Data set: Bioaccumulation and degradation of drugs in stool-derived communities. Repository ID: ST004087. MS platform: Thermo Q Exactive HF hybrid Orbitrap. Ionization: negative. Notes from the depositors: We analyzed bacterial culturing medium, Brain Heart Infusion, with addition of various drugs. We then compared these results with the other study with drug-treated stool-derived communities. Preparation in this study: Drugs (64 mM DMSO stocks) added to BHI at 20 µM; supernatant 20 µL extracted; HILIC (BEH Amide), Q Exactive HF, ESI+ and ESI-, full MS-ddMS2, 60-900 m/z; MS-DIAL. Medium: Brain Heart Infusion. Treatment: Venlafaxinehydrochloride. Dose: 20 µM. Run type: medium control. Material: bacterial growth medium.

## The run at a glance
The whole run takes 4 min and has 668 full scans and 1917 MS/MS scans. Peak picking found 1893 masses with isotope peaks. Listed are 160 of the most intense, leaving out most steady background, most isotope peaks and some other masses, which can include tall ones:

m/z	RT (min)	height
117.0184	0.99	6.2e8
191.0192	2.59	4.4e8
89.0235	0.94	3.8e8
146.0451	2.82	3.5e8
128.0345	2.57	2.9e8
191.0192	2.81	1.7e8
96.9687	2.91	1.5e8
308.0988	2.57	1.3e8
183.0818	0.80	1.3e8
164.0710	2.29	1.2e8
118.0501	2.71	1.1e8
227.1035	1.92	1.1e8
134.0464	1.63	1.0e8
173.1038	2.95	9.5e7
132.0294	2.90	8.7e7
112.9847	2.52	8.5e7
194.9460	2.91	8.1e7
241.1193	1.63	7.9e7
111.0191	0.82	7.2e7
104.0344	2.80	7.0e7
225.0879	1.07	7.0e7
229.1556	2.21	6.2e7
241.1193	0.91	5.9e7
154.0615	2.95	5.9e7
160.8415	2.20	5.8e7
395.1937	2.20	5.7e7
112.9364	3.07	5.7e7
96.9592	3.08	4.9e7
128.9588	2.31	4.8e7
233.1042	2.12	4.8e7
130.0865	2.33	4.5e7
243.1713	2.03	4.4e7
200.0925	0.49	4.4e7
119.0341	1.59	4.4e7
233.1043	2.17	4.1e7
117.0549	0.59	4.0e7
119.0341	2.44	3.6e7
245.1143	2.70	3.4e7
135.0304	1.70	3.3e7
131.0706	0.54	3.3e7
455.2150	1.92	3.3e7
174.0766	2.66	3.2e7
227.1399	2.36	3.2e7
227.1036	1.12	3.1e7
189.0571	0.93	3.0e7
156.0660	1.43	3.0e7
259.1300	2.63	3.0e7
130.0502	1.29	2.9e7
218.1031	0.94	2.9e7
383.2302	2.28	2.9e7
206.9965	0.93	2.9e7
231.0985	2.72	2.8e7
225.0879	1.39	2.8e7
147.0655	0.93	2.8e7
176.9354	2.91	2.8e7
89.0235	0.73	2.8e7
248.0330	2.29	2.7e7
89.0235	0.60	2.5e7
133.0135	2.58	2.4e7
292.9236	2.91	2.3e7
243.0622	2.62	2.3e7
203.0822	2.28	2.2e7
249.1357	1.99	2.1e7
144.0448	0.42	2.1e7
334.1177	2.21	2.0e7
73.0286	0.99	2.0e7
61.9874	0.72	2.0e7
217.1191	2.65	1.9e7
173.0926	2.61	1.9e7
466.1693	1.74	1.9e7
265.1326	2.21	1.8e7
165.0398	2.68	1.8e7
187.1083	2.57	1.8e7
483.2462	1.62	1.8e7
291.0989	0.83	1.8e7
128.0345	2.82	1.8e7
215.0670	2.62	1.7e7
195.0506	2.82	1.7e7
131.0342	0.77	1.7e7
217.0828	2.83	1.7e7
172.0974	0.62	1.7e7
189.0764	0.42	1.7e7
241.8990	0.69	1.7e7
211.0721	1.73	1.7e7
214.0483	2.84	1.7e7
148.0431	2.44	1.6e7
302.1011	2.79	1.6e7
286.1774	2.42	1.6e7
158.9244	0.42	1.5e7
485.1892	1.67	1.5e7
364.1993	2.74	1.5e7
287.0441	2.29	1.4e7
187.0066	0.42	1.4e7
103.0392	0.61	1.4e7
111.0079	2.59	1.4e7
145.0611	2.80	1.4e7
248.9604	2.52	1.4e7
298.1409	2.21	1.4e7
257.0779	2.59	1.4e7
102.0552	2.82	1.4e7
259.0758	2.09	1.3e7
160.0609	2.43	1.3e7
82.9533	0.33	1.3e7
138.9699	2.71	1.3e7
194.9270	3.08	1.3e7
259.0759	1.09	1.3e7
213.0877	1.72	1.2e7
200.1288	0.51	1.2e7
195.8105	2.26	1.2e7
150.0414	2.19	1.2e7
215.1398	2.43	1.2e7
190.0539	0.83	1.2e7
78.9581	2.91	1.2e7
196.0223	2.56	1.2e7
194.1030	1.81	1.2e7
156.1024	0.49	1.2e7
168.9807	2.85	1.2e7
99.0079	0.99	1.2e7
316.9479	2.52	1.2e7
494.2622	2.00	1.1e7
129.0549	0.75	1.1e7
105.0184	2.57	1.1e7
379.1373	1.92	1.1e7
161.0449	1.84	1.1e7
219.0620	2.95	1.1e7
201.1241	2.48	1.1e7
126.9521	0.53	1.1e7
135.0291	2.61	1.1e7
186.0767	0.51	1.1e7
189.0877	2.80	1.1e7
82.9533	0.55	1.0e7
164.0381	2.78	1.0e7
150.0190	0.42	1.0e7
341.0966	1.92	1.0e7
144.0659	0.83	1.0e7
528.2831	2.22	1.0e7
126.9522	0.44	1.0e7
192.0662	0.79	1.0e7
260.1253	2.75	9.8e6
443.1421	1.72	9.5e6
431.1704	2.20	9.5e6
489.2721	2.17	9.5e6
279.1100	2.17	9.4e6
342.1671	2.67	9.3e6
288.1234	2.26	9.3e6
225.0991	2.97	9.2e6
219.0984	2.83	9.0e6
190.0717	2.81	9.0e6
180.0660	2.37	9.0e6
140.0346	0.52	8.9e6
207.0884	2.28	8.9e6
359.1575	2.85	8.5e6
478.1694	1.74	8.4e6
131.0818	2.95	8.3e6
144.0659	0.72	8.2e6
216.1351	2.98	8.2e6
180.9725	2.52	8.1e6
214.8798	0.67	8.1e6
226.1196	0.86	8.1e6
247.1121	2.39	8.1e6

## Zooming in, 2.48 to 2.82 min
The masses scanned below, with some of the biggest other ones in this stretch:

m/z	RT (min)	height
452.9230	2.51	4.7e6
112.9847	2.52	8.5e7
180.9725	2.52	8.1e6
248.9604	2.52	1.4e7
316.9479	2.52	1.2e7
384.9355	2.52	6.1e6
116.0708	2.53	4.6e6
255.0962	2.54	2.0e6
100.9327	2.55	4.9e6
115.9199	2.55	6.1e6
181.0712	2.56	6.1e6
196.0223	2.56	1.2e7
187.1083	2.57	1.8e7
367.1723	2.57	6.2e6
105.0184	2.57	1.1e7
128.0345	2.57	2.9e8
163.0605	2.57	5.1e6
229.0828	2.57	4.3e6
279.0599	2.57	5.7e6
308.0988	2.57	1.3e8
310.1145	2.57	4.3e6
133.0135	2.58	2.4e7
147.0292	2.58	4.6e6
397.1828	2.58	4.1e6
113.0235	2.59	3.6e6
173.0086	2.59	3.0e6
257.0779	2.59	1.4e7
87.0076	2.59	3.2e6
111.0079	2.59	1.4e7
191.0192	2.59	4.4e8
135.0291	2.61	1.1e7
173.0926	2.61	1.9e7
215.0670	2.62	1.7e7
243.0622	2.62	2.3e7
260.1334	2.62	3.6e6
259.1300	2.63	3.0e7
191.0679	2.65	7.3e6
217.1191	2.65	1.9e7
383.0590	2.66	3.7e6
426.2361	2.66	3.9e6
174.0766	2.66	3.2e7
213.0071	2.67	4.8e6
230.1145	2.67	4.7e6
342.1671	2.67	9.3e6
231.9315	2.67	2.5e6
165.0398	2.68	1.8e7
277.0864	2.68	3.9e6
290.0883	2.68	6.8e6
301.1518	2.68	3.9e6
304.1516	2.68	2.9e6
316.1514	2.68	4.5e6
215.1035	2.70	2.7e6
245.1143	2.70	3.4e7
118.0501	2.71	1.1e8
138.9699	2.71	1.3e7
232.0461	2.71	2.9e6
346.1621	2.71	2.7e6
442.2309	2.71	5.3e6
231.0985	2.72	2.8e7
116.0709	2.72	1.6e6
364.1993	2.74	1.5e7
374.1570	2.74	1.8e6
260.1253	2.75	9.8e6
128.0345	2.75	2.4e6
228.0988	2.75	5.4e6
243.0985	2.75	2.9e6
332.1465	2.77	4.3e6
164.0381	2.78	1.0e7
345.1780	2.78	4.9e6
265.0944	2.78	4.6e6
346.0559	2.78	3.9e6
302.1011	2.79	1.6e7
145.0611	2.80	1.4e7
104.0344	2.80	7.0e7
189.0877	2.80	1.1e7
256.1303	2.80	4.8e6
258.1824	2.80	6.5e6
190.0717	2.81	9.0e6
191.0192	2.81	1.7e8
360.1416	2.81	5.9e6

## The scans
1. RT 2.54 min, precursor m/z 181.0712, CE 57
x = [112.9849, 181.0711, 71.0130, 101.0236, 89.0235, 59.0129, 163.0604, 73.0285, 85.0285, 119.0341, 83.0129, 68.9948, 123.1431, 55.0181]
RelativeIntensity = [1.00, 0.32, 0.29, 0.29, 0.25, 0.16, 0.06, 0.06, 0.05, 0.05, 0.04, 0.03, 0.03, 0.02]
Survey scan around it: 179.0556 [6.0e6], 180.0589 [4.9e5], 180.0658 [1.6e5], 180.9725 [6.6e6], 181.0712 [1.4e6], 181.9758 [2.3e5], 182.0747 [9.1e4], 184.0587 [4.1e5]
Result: Likely Mannitol, OCC(O)C(O)C(O)C(O)CO or a close isomer (C6H14O6, [M-H]-). The spectrum may be mixed.

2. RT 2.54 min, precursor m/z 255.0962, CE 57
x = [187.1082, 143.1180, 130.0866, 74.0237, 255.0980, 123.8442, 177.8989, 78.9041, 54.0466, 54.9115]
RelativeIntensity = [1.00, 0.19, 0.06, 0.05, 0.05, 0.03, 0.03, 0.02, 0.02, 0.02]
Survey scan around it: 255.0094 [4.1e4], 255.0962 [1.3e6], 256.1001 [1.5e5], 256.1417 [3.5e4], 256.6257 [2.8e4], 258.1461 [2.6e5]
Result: Ion C9H16N2NaO5-, likely [M-H+HCOONa]- of C8H16N2O3; structure open. Another ion of the same compound would help confirm this. Confidence 0.85.
Fragment ions: 74.0237 C2H4NO2-; 130.0866 C6H12NO2-; 143.1180 C7H15N2O-; 187.1082 C8H15N2O3- (loss of CHNaO2)

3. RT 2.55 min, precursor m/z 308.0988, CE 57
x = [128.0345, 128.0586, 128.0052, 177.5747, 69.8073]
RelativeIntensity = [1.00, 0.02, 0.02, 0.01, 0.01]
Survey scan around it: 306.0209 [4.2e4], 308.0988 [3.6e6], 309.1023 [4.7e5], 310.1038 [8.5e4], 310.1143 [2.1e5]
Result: Ion formula probably C11H18NO9-. Confidence 0.54.
Possible structures for C11H19NO9 [M-H]- (probability): NC(CCC(=O)OC1OC(CO)C(O)C(O)C1O)C(=O)O: 20%; none of these: 80%
Fragment ions: 128.0345 C5H6NO3-

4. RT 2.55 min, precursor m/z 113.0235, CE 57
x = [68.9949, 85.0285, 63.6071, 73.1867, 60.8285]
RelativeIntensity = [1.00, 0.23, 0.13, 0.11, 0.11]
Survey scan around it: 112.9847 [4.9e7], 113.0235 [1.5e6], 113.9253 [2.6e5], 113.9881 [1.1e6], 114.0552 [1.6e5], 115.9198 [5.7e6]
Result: Composition C5H5O3-; not identified further. May be an in-source fragment. Much of the strong signal is not assigned to this ion. The spectrum may be mixed.

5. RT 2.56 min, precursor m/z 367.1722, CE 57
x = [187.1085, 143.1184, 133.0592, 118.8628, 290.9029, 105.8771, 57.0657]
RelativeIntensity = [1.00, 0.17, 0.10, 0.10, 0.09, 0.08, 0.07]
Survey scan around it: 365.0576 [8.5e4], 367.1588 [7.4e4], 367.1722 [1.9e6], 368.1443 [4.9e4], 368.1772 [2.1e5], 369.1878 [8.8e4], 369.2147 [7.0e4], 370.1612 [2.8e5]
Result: Precursor loses C6H12O6 to 187.1085. Formula candidates: C14H27N2O9- 0.17. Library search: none.

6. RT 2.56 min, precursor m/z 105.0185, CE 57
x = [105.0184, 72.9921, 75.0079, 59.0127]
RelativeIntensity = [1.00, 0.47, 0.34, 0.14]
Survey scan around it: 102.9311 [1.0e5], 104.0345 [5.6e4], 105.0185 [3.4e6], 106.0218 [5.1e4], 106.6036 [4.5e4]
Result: Ion formula probably C3H5O4-. Confidence 0.85.
Fragment ions: 59.0127 C2H3O2- (loss of CH2O2); 72.9921 C2HO3- (loss of CH4O); 75.0079 C2H3O3- (loss of CH2O); 105.0184 C3H5O4- (precursor)

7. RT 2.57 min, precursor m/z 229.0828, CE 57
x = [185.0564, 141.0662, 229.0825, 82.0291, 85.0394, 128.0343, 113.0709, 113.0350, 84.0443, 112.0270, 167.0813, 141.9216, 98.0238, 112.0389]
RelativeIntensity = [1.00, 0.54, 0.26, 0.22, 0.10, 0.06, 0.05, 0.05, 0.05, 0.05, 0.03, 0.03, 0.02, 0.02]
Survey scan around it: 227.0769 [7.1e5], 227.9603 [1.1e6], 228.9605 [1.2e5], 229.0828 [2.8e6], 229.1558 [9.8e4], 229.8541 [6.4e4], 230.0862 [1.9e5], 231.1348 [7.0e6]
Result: Likely CC(O)C(NC(=O)C1CCC(=O)N1)C(=O)O or a close isomer (C9H14N2O5, [M-H]-). Confidence 0.72. Likely class: Carboxylic acids and derivatives.
Fragment ions: 82.0291 C4H4NO-; 84.0443 C4H6NO-; 85.0394 C3H5N2O-; 113.0350 C4H5N2O2-; 113.0709 C5H9N2O-; 128.0343 C5H6NO3-; 141.0662 C6H9N2O2- (loss of C3H4O3); 185.0564 C7H9N2O4- (loss of C2H4O); 229.0825 C9H13N2O5- (precursor)

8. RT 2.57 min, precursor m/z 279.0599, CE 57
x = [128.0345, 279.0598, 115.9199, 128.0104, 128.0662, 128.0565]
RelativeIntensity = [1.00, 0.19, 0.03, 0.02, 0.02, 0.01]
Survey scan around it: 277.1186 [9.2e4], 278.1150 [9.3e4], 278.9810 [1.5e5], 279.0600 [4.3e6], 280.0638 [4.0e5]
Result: [M+Na-2H]- of C10H14N2O6; a weak lead is PyroGlu-Glu, O=C(O)CCC(NC(=O)C1CCC(=O)N1)C(=O)O or something close to it. Another ion of the same compound would help confirm this. Confidence 0.65.
Fragment ions: 128.0345 C5H6NO3-; 279.0598 C10H12N2NaO6- (precursor)

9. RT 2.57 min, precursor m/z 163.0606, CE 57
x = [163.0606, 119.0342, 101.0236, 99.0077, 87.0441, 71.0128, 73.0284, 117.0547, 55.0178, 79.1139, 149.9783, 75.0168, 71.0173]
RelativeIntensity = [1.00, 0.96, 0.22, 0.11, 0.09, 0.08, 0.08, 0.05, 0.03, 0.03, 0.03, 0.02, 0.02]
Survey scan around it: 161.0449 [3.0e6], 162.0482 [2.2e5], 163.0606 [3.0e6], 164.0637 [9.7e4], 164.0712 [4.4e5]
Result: Comes out with scan 1, and together they fit one molecule, C6H14O6, as [M-H]- there and [M-H-H2O]- here. The ion is then C6H11O5-.
Fragment ions: 71.0128 C3H3O2- (loss of C3H8O3); 73.0284 C3H5O2- (loss of C3H6O3); 87.0441 C4H7O2- (loss of C2H4O3); 99.0077 C4H3O3-; 101.0236 C4H5O3- (loss of C2H6O2); 117.0547 C5H9O3- (loss of CH2O2); 119.0342 C4H7O4- (loss of C2H4O); 163.0606 C6H11O5- (precursor)

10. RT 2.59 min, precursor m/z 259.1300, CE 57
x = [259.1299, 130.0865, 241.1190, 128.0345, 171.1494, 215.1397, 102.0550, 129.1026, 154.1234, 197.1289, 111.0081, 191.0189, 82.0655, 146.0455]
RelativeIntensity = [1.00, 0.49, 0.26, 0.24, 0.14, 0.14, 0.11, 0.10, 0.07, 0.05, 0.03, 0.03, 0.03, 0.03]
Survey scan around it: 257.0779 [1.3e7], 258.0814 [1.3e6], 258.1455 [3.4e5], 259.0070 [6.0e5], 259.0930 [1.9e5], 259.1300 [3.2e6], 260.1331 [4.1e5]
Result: [M-H]- of C11H20N2O5; a weak lead is Leu-Glu, CC(C)CC(N)C(=O)NC(CCC(=O)O)C(=O)O or something close to it. Confidence 0.69.
Possible structures for C11H20N2O5 [M-H]- (probability): Leu-Glu, CC(C)CC(N)C(=O)NC(CCC(=O)O)C(=O)O: 10%; Isoleucylglutamate, CCC(C)C(N)C(=O)NC(CCC(=O)O)C(=O)O: 7%; none of these: 83%
Fragment ions: 82.0655 C5H8N-; 102.0550 C4H8NO2-; 111.0081 C5H3O3-; 128.0345 C5H6NO3-; 129.1026 C6H13N2O-; 130.0865 C6H12NO2-; 146.0455 C5H8NO4-; 154.1234 C9H16NO-; 171.1494 C9H19N2O- (loss of C2O4); 197.1289 C10H17N2O2- (loss of CH2O3); 215.1397 C10H19N2O3- (loss of CO2); 241.1190 C11H17N2O4- (loss of H2O); 259.1299 C11H19N2O5- (precursor)

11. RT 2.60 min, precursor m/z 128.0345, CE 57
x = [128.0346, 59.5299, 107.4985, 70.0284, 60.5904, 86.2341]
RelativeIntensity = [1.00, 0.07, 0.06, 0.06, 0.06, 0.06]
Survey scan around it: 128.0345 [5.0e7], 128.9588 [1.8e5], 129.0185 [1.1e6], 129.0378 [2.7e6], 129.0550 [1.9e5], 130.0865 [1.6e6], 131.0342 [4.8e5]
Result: Ion formula probably C5H6NO3-. May be an in-source fragment.

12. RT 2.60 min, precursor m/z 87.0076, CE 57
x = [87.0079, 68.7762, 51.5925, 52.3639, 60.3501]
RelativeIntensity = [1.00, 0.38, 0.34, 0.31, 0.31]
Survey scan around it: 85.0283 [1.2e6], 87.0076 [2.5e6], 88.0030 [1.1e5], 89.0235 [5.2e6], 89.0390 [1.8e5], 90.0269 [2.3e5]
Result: Ion formula probably C3H3O3-. Another ion of the same compound would help confirm this. Much of the strong signal is not assigned to this ion.

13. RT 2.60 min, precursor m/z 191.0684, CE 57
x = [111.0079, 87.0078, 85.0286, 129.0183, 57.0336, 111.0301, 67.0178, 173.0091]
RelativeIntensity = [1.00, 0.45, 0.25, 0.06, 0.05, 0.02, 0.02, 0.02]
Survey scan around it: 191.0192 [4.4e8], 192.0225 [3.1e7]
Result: Ion formula probably C6H11N2O5-. A better scan would help confirm this. Confidence 0.77. The spectrum may be mixed.
Fragment ions: 57.0336 C3H5O-; 85.0286 C4H5O2-; 87.0078 C3H3O3-; 111.0079 C5H3O3-; 129.0183 C5H5O4- (loss of CH6N2O)

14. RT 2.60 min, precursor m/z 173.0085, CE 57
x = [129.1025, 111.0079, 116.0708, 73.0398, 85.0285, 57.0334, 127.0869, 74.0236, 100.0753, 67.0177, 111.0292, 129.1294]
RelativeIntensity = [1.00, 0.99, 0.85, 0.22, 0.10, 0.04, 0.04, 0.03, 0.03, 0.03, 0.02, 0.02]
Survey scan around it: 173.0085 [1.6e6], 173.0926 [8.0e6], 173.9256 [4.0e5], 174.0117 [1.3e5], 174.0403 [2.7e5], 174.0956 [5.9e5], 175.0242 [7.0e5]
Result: Ion C6H5O6-, likely [M-H]- of C6H6O6; structure open. The spectrum may be mixed.

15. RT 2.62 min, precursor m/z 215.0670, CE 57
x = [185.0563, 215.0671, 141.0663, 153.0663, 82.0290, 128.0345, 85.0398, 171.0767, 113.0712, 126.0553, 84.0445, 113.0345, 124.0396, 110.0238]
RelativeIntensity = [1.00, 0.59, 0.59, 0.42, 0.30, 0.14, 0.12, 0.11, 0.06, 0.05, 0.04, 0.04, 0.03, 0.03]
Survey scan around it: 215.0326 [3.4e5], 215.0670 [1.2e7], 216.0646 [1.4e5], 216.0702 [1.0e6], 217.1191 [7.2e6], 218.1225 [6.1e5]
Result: Likely O=C1CCC(C(=O)NC(CO)C(=O)O)N1 or a close isomer (C8H12N2O5, [M-H]-). Confidence 0.72.
Fragment ions: 82.0290 C4H4NO-; 85.0398 C3H5N2O-; 113.0712 C5H9N2O-; 126.0553 C6H8NO2- (loss of C2H3NO3); 128.0345 C5H6NO3- (loss of C3H5NO2); 141.0663 C6H9N2O2- (loss of C2H2O3); 153.0663 C7H9N2O2- (loss of CH2O3); 171.0767 C7H11N2O3- (loss of CO2); 185.0563 C7H9N2O4- (loss of CH2O); 215.0671 C8H11N2O5- (precursor)

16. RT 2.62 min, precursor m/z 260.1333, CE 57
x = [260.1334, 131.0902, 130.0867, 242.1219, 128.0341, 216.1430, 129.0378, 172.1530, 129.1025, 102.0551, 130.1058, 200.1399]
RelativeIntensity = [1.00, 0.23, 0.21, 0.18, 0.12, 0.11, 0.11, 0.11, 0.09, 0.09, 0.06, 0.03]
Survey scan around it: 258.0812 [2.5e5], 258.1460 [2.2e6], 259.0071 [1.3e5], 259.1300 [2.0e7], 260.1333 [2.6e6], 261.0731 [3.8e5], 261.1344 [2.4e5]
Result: Composition C11H19N2O5-; not identified further. The selected precursor is its M+1 isotope peak.

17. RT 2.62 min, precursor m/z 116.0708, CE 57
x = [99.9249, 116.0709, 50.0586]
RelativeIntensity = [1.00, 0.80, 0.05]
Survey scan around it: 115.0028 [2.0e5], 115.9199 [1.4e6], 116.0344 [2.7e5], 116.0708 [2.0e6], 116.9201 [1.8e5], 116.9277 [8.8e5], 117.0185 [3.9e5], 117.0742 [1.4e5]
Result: Composition C5H10NO2-; not identified further. A better scan would help confirm this.

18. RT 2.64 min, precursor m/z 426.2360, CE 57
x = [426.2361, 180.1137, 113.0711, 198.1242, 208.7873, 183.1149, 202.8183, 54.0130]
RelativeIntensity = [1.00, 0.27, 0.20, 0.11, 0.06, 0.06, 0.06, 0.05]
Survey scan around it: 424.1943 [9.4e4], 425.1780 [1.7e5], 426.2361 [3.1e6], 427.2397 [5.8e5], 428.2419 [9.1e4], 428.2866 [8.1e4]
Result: No formula scored well. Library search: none.

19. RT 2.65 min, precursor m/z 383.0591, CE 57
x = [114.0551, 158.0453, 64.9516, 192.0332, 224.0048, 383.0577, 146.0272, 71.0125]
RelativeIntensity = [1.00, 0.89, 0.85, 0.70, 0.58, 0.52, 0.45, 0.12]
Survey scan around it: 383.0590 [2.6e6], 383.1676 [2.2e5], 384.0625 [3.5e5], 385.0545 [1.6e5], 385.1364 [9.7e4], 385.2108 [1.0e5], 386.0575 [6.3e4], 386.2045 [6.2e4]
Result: Ion formula probably C12H19N2O8S2-. Confidence 0.83. Likely class: Carboxylic acids and derivatives.
Fragment ions: 64.9516 HS2-; 71.0125 C3H3O2-; 114.0551 C5H8NO2-; 146.0272 C5H8NO2S-; 158.0453 C6H8NO4-; 192.0332 C6H10NO4S-; 224.0048 C6H10NO4S2-; 383.0577 C12H19N2O8S2- (precursor)

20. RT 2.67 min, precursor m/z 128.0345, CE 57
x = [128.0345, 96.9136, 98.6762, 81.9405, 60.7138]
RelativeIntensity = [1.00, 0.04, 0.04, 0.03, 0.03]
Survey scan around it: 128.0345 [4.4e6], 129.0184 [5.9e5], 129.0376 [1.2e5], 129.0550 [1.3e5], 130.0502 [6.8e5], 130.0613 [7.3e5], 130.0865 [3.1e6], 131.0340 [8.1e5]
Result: Ion formula probably C5H6NO3-. A better scan would help confirm this.

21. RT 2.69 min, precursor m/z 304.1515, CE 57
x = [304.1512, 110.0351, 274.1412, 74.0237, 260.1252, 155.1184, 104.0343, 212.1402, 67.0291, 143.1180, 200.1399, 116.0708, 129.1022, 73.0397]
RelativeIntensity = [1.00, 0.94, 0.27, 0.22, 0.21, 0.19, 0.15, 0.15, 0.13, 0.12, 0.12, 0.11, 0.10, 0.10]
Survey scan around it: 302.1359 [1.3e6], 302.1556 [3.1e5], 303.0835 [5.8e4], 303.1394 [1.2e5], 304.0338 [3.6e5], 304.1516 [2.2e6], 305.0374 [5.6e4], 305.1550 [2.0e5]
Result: Ion formula probably C12H22N3O6-. Confidence 0.51.
Fragment ions: 67.0291 C3H3N2-; 73.0397 C2H5N2O-; 74.0237 C2H4NO2-; 104.0343 C3H6NO3-; 110.0351 C4H4N3O-; 116.0708 C5H10NO2-; 129.1022 C6H13N2O-; 143.1180 C7H15N2O-; 155.1184 C8H15N2O-; 200.1399 C9H18N3O2-; 212.1402 C10H18N3O2- (loss of C2H4O4); 260.1252 C10H18N3O5- (loss of C2H4O); 274.1412 C11H20N3O5- (loss of CH2O); 304.1512 C12H22N3O6- (precursor)

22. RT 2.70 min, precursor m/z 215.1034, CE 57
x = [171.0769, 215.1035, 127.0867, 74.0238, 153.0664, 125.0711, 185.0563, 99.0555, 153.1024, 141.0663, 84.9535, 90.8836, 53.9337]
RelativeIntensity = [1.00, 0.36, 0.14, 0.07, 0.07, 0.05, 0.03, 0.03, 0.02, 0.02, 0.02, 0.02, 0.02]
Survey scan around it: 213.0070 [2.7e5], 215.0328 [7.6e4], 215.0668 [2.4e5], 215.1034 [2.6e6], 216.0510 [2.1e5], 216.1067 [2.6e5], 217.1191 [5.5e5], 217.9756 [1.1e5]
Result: Likely prolylthreonine, CC(O)C(NC(=O)C1CCCN1)C(=O)O or a close isomer (C9H16N2O4, [M-H]-). Confidence 0.74. Likely class: Carboxylic acids and derivatives.
Fragment ions: 74.0238 C2H4NO2-; 125.0711 C6H9N2O- (loss of C3H6O3); 127.0867 C6H11N2O- (loss of C3H4O3); 153.0664 C7H9N2O2- (loss of C2H6O2); 171.0769 C7H11N2O3- (loss of C2H4O); 215.1035 C9H15N2O4- (precursor)

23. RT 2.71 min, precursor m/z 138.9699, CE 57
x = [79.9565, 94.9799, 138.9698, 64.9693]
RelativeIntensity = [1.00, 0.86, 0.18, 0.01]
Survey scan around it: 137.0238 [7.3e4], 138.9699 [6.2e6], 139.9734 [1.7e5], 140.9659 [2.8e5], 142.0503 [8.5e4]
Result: Likely Sulfoacetic acid, O=C(O)CS(=O)(=O)O (C2H4O5S, [M-H]-). Confidence 0.80.
Possible structures for C2H4O5S [M-H]- (probability): Sulfoacetic acid, O=C(O)CS(=O)(=O)O: 80%; none of these: 20%
Fragment ions: 94.9799 CH3O3S- (loss of CO2); 138.9698 C2H3O5S- (precursor)

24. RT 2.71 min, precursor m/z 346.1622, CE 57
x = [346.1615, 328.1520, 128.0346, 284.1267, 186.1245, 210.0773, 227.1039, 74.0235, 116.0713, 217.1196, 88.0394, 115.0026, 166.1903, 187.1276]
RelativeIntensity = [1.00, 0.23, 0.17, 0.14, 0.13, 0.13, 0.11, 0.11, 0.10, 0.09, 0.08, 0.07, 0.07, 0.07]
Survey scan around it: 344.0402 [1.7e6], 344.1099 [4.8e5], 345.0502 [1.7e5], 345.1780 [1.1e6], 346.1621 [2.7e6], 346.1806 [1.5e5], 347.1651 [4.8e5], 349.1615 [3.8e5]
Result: Ion C14H24N3O7-, likely [M-H]- of C14H25N3O7; structure open. Confidence 0.90.
Fragment ions: 74.0235 C2H4NO2-; 88.0394 C3H6NO2-; 115.0026 C4H3O4-; 116.0713 C5H10NO2-; 128.0346 C5H6NO3-; 186.1245 C8H16N3O2-; 210.0773 C10H12NO4-; 217.1196 C9H17N2O4-; 227.1039 C10H15N2O4-; 328.1520 C14H22N3O6- (loss of H2O); 346.1615 C14H24N3O7- (precursor)

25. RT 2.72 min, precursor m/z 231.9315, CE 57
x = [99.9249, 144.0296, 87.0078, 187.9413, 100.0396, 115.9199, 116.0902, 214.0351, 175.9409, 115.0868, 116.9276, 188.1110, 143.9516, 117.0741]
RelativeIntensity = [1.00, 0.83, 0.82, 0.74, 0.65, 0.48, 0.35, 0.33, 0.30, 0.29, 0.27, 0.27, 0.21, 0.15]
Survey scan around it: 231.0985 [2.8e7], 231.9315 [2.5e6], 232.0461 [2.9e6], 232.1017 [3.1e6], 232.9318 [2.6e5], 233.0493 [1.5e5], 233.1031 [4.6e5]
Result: Reads as inorganic or metal-containing ion. A better scan would help confirm this. Confidence 0.78. The spectrum may be mixed.

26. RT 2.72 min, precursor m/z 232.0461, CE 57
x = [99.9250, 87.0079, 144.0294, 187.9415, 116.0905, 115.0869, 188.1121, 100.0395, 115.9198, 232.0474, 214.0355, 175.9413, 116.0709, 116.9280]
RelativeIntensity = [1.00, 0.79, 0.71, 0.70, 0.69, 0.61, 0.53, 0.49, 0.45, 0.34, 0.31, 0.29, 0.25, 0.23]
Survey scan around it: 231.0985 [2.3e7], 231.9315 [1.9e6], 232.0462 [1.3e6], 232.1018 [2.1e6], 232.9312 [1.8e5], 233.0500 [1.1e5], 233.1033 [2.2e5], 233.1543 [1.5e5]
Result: Composition C8H10NO7-; not identified further. The spectrum may be mixed.

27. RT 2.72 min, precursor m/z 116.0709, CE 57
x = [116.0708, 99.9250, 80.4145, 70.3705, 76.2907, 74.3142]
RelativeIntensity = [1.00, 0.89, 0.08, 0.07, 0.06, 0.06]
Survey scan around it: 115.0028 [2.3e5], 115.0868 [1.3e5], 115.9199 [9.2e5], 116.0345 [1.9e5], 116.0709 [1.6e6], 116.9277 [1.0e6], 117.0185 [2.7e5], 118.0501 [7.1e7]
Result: Composition C5H10NO2-; not identified further. A better scan would help confirm this.

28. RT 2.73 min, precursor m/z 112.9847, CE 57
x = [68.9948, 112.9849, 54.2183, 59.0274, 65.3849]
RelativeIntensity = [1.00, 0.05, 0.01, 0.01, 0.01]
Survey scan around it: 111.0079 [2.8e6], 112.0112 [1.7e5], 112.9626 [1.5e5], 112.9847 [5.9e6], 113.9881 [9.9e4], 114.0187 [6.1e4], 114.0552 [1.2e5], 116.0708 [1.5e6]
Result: Likely Trifluoroacetic acid, O=C(O)C(F)(F)F (C2HF3O2, [M-H]-). A better scan would help confirm this. Confidence 0.78.
Possible structures for C2HF3O2 [M-H]- (probability): Trifluoroacetic acid, O=C(O)C(F)(F)F: 78%; none of these: 22%
Fragment ions: 68.9948 CF3- (loss of CO2); 112.9849 C2F3O2- (precursor)

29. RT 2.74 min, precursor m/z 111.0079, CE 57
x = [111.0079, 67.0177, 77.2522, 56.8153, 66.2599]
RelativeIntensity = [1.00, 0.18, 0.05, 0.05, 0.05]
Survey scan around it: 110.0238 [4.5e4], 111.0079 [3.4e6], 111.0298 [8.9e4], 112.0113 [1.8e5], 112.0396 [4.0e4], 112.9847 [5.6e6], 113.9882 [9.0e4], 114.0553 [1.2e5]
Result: Ion C5H3O3-, likely [M-H]- of C5H4O3; structure open. A better scan would help confirm this. Confidence 0.81.
Possible structures for C5H4O3 [M-H]- (probability): 3-Furoic acid, O=C(O)c1ccoc1: 29%; 2-Furoic acid, O=C(O)c1ccco1: 6%; 4-hydroxy-5-methylidenefuran-2-one, C=C1OC(=O)C=C1O: 3%; none of these: 62%
Fragment ions: 67.0177 C4H3O- (loss of CO2); 111.0079 C5H3O3- (precursor)

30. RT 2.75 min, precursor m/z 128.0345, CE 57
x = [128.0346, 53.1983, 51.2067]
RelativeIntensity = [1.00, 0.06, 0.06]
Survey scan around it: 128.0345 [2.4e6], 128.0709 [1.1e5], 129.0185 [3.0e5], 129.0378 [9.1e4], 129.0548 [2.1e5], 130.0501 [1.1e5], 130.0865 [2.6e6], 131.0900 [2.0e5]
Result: Composition C5H6NO3-; not identified further. Another ion of the same compound would help confirm this.

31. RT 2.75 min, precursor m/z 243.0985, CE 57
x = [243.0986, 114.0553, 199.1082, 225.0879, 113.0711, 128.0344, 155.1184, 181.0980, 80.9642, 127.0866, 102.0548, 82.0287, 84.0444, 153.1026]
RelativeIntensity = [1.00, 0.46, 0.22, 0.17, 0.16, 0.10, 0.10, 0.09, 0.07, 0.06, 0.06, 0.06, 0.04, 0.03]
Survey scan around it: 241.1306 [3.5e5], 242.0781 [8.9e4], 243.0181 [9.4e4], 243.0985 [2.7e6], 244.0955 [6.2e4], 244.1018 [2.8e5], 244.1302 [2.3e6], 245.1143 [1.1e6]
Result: [M-H]- of C10H16N2O5; a weak lead is Prolylglutamic acid, O=C(O)CCC(NC(=O)C1CCCN1)C(=O)O or something close to it. Confidence 0.60.
Fragment ions: 82.0287 C4H4NO-; 84.0444 C4H6NO-; 102.0548 C4H8NO2-; 113.0711 C5H9N2O-; 114.0553 C5H8NO2-; 127.0866 C6H11N2O-; 128.0344 C5H6NO3-; 153.1026 C8H13N2O- (loss of C2H2O4); 155.1184 C8H15N2O- (loss of C2O4); 181.0980 C9H13N2O2- (loss of CH2O3); 199.1082 C9H15N2O3- (loss of CO2); 225.0879 C10H13N2O4- (loss of H2O); 243.0986 C10H15N2O5- (precursor)

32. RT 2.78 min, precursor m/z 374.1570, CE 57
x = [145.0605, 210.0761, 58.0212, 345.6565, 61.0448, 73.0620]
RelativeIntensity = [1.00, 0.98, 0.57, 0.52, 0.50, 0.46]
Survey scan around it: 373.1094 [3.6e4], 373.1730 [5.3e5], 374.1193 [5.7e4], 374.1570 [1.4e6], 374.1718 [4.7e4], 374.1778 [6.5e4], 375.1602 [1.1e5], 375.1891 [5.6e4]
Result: Composition C15H24N3O8-; not identified further. A better scan would help confirm this. Much of the strong signal is not assigned to this ion.

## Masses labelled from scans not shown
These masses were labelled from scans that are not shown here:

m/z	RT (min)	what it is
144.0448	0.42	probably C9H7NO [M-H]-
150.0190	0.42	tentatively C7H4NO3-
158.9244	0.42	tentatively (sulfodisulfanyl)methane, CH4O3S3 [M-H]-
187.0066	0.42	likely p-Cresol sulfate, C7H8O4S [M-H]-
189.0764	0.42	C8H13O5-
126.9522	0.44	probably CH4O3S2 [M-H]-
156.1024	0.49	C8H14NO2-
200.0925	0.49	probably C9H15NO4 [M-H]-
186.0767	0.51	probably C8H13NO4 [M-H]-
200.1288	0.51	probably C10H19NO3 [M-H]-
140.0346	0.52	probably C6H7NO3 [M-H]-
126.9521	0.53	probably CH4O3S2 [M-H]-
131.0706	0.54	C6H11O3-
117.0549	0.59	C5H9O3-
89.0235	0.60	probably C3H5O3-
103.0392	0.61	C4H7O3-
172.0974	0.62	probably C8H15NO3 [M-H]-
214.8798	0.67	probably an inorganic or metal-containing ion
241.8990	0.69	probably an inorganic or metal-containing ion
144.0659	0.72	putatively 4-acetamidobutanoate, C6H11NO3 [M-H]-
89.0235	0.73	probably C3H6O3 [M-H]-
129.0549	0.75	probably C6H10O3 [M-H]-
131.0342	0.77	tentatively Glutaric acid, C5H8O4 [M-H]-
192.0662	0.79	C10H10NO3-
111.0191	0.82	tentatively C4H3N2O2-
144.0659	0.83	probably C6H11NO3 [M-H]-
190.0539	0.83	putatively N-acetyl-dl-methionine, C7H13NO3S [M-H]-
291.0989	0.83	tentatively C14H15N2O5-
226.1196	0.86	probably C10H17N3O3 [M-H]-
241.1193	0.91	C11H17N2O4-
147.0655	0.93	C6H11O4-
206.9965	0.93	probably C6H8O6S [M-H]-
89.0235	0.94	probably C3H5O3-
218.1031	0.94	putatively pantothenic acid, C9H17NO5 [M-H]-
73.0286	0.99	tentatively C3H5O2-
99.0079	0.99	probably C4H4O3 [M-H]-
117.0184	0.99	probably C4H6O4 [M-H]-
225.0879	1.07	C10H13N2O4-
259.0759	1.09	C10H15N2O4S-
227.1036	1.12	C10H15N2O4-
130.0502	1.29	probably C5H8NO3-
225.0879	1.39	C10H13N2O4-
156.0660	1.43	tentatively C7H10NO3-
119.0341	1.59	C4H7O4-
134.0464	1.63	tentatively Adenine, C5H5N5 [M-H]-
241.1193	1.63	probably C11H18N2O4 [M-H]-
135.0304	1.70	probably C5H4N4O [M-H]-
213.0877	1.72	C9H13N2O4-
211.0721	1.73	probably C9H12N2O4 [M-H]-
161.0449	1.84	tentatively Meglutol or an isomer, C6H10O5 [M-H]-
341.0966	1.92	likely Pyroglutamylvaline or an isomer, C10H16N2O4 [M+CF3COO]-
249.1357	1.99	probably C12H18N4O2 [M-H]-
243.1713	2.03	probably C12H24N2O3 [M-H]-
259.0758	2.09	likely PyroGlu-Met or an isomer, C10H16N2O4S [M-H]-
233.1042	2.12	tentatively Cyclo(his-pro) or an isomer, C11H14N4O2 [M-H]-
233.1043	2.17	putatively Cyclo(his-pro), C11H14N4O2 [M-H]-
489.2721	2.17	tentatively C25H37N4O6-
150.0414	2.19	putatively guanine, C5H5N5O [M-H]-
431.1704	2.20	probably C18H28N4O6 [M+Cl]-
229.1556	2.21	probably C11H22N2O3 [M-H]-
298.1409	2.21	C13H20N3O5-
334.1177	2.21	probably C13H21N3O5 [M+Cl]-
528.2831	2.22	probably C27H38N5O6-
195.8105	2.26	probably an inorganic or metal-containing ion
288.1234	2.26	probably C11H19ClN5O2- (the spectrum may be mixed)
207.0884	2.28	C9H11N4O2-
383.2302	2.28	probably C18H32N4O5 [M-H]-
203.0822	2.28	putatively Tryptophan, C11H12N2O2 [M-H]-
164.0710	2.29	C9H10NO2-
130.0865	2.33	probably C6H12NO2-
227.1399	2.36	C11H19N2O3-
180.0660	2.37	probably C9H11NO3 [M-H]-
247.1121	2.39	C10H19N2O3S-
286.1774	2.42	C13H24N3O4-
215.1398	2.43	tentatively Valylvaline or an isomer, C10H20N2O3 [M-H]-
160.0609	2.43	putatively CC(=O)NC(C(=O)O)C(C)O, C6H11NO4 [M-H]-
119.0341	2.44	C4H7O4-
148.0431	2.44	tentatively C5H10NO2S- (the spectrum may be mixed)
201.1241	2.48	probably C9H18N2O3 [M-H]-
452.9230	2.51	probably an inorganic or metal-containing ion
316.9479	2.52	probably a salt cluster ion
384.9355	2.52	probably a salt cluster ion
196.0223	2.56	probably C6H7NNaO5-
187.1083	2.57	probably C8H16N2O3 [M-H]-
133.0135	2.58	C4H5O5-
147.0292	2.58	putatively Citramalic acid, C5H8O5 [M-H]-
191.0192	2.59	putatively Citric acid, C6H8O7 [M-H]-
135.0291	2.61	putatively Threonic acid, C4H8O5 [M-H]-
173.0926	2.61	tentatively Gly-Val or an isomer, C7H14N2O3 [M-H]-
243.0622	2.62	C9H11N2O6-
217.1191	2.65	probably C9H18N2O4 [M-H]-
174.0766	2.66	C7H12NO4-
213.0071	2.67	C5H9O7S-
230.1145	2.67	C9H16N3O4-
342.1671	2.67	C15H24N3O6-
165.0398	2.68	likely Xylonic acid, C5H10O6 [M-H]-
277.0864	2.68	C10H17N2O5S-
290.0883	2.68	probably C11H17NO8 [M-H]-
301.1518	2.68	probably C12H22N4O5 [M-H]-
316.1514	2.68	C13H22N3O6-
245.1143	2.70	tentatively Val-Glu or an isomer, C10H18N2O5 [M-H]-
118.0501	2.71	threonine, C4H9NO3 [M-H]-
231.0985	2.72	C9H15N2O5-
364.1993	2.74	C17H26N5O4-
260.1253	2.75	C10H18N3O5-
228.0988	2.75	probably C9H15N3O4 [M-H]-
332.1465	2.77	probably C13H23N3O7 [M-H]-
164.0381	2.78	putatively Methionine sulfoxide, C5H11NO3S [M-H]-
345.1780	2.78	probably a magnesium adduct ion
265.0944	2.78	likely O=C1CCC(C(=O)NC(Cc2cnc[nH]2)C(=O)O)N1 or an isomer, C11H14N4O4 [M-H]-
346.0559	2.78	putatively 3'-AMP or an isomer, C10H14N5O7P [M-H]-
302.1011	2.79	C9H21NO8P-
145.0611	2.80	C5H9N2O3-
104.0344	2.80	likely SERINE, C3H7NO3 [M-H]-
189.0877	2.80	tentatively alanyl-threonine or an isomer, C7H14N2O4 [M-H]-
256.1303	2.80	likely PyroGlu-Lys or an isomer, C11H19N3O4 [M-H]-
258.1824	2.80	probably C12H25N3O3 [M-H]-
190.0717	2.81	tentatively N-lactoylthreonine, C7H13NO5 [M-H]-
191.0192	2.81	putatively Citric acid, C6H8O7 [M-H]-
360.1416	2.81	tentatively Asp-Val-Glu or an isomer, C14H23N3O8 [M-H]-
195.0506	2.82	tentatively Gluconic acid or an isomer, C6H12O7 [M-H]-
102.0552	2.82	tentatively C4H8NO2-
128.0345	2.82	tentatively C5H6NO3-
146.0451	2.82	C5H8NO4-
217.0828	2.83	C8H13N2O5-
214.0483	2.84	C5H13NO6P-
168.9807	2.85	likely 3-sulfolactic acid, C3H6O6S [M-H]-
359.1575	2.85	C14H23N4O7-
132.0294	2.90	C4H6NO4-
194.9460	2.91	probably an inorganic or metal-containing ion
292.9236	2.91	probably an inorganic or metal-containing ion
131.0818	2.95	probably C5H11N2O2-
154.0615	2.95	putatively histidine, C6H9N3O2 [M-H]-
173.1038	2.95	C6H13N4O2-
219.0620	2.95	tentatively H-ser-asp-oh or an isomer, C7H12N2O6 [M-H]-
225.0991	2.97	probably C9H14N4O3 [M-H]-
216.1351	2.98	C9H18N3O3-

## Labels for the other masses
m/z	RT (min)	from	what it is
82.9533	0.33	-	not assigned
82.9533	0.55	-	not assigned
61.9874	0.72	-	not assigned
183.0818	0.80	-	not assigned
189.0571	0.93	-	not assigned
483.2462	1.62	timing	probably [2M-H]- of the molecule that gives 241.1193 (C11H18N2O4)
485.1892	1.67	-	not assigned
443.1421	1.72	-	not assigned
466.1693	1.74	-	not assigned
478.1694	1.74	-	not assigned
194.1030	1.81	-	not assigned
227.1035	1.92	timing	probably [M-H]- of the molecule that gives 341.0966 (likely Pyroglutamylvaline or an isomer)
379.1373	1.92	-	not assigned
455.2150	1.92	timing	probably [2M-H]- of the molecule that gives 341.0966 (likely Pyroglutamylvaline or an isomer)
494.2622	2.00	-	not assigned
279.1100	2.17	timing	probably [M+HCOO]- of the molecule that gives 233.1043 (putatively Cyclo(his-pro))
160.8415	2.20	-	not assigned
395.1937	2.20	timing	probably [M-H]- of the molecule that gives 431.1704 (C18H28N4O6)
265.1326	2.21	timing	probably [M+Cl]- of the molecule that gives 229.1556 (C11H22N2O3)
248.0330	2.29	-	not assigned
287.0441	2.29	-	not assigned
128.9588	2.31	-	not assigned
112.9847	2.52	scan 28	likely Trifluoroacetic acid, C2HF3O2 [M-H]-, usually a lab contaminant
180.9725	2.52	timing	probably [M-H+HCOONa]- of the molecule that gives 112.9847 (likely Trifluoroacetic acid), usually a lab contaminant
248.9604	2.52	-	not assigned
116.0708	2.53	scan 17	probably C5H10NO2-
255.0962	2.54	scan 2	probably C8H16N2O3 [M-H+HCOONa]-
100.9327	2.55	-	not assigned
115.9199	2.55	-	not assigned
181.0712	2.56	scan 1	likely Mannitol or an isomer, C6H14O6 [M-H]- (the spectrum may be mixed)
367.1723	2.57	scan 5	not assigned
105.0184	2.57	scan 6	tentatively C3H5O4-
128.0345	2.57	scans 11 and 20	tentatively C5H6NO3-
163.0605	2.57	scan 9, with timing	probably [M-H-H2O]- of the molecule that gives 181.0712 (likely Mannitol or an isomer)
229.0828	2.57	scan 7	likely CC(O)C(NC(=O)C1CCC(=O)N1)C(=O)O or an isomer, C9H14N2O5 [M-H]-
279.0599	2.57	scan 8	tentatively PyroGlu-Glu or an isomer, C10H14N2O6 [M+Na-2H]-
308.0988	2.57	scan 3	tentatively C11H18NO9-
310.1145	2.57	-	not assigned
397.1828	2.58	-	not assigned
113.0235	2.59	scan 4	probably C5H5O3- (the spectrum may be mixed)
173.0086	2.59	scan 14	probably C6H6O6 [M-H]- (the spectrum may be mixed)
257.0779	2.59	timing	probably [M-H]- of the molecule that gives 279.0599 (tentatively PyroGlu-Glu or an isomer)
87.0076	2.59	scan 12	tentatively C3H3O3- (the spectrum may be mixed)
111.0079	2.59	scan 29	probably C5H4O3 [M-H]-
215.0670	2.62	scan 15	likely O=C1CCC(C(=O)NC(CO)C(=O)O)N1 or an isomer, C8H12N2O5 [M-H]-
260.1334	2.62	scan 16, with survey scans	probably an isotope peak of 259.1300
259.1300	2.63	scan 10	tentatively Leu-Glu or an isomer, C11H20N2O5 [M-H]-
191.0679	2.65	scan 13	tentatively C6H11N2O5- (the spectrum may be mixed)
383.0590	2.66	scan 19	tentatively C12H19N2O8S2-
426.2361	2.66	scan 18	not assigned
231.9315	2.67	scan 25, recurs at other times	probably an inorganic or metal-containing ion (perhaps background, or a peak's tail)
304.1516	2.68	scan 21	tentatively C12H22N3O6-
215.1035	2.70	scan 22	likely prolylthreonine or an isomer, C9H16N2O4 [M-H]-
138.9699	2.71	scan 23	likely Sulfoacetic acid, C2H4O5S [M-H]-
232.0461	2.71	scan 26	probably C8H10NO7- (the spectrum may be mixed)
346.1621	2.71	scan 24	probably C14H25N3O7 [M-H]-
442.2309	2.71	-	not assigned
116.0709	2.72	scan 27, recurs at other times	probably C5H10NO2- (perhaps background, or a peak's tail)
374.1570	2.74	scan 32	probably C15H24N3O8- (the spectrum may be mixed)
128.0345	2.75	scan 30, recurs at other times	probably C5H6NO3- (perhaps background, or a peak's tail)
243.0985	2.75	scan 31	tentatively Prolylglutamic acid or an isomer, C10H16N2O5 [M-H]-
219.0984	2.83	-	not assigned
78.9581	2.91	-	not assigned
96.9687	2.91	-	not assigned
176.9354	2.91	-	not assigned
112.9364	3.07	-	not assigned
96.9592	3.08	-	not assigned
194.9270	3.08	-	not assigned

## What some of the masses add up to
- At 1.63 min, 2 masses probably come from one molecule, C11H18N2O4: 241.1193 [M-H]- and 483.2462 [2M-H]-.
- At 1.92 min, 3 masses probably come from one molecule, likely Pyroglutamylvaline or an isomer (C10H16N2O4): 341.0966 [M+CF3COO]-, 227.1035 [M-H]- and 455.2150 [2M-H]-.
- At 2.17 min, 2 masses probably come from one molecule, putatively Cyclo(his-pro) (C11H14N4O2): 233.1043 [M-H]- and 279.1100 [M+HCOO]-.
- At 2.20 min, 2 masses probably come from one molecule, C18H28N4O6: 431.1704 [M+Cl]- and 395.1937 [M-H]-.
- At 2.21 min, 2 masses probably come from one molecule, C11H22N2O3: 229.1556 [M-H]- and 265.1326 [M+Cl]-.
- At 2.52 min, 2 masses probably come from one molecule, likely Trifluoroacetic acid (C2HF3O2), usually a lab contaminant: 112.9847 [M-H]- and 180.9725 [M-H+HCOONa]-.
- At 2.56 min, 2 masses probably come from one molecule, likely Mannitol or an isomer (C6H14O6): 181.0712 [M-H]- and 163.0605 [M-H-H2O]-.
- At 2.57 min, 2 masses probably come from one molecule, tentatively PyroGlu-Glu or an isomer (C10H14N2O6): 279.0599 [M+Na-2H]- and 257.0779 [M-H]-.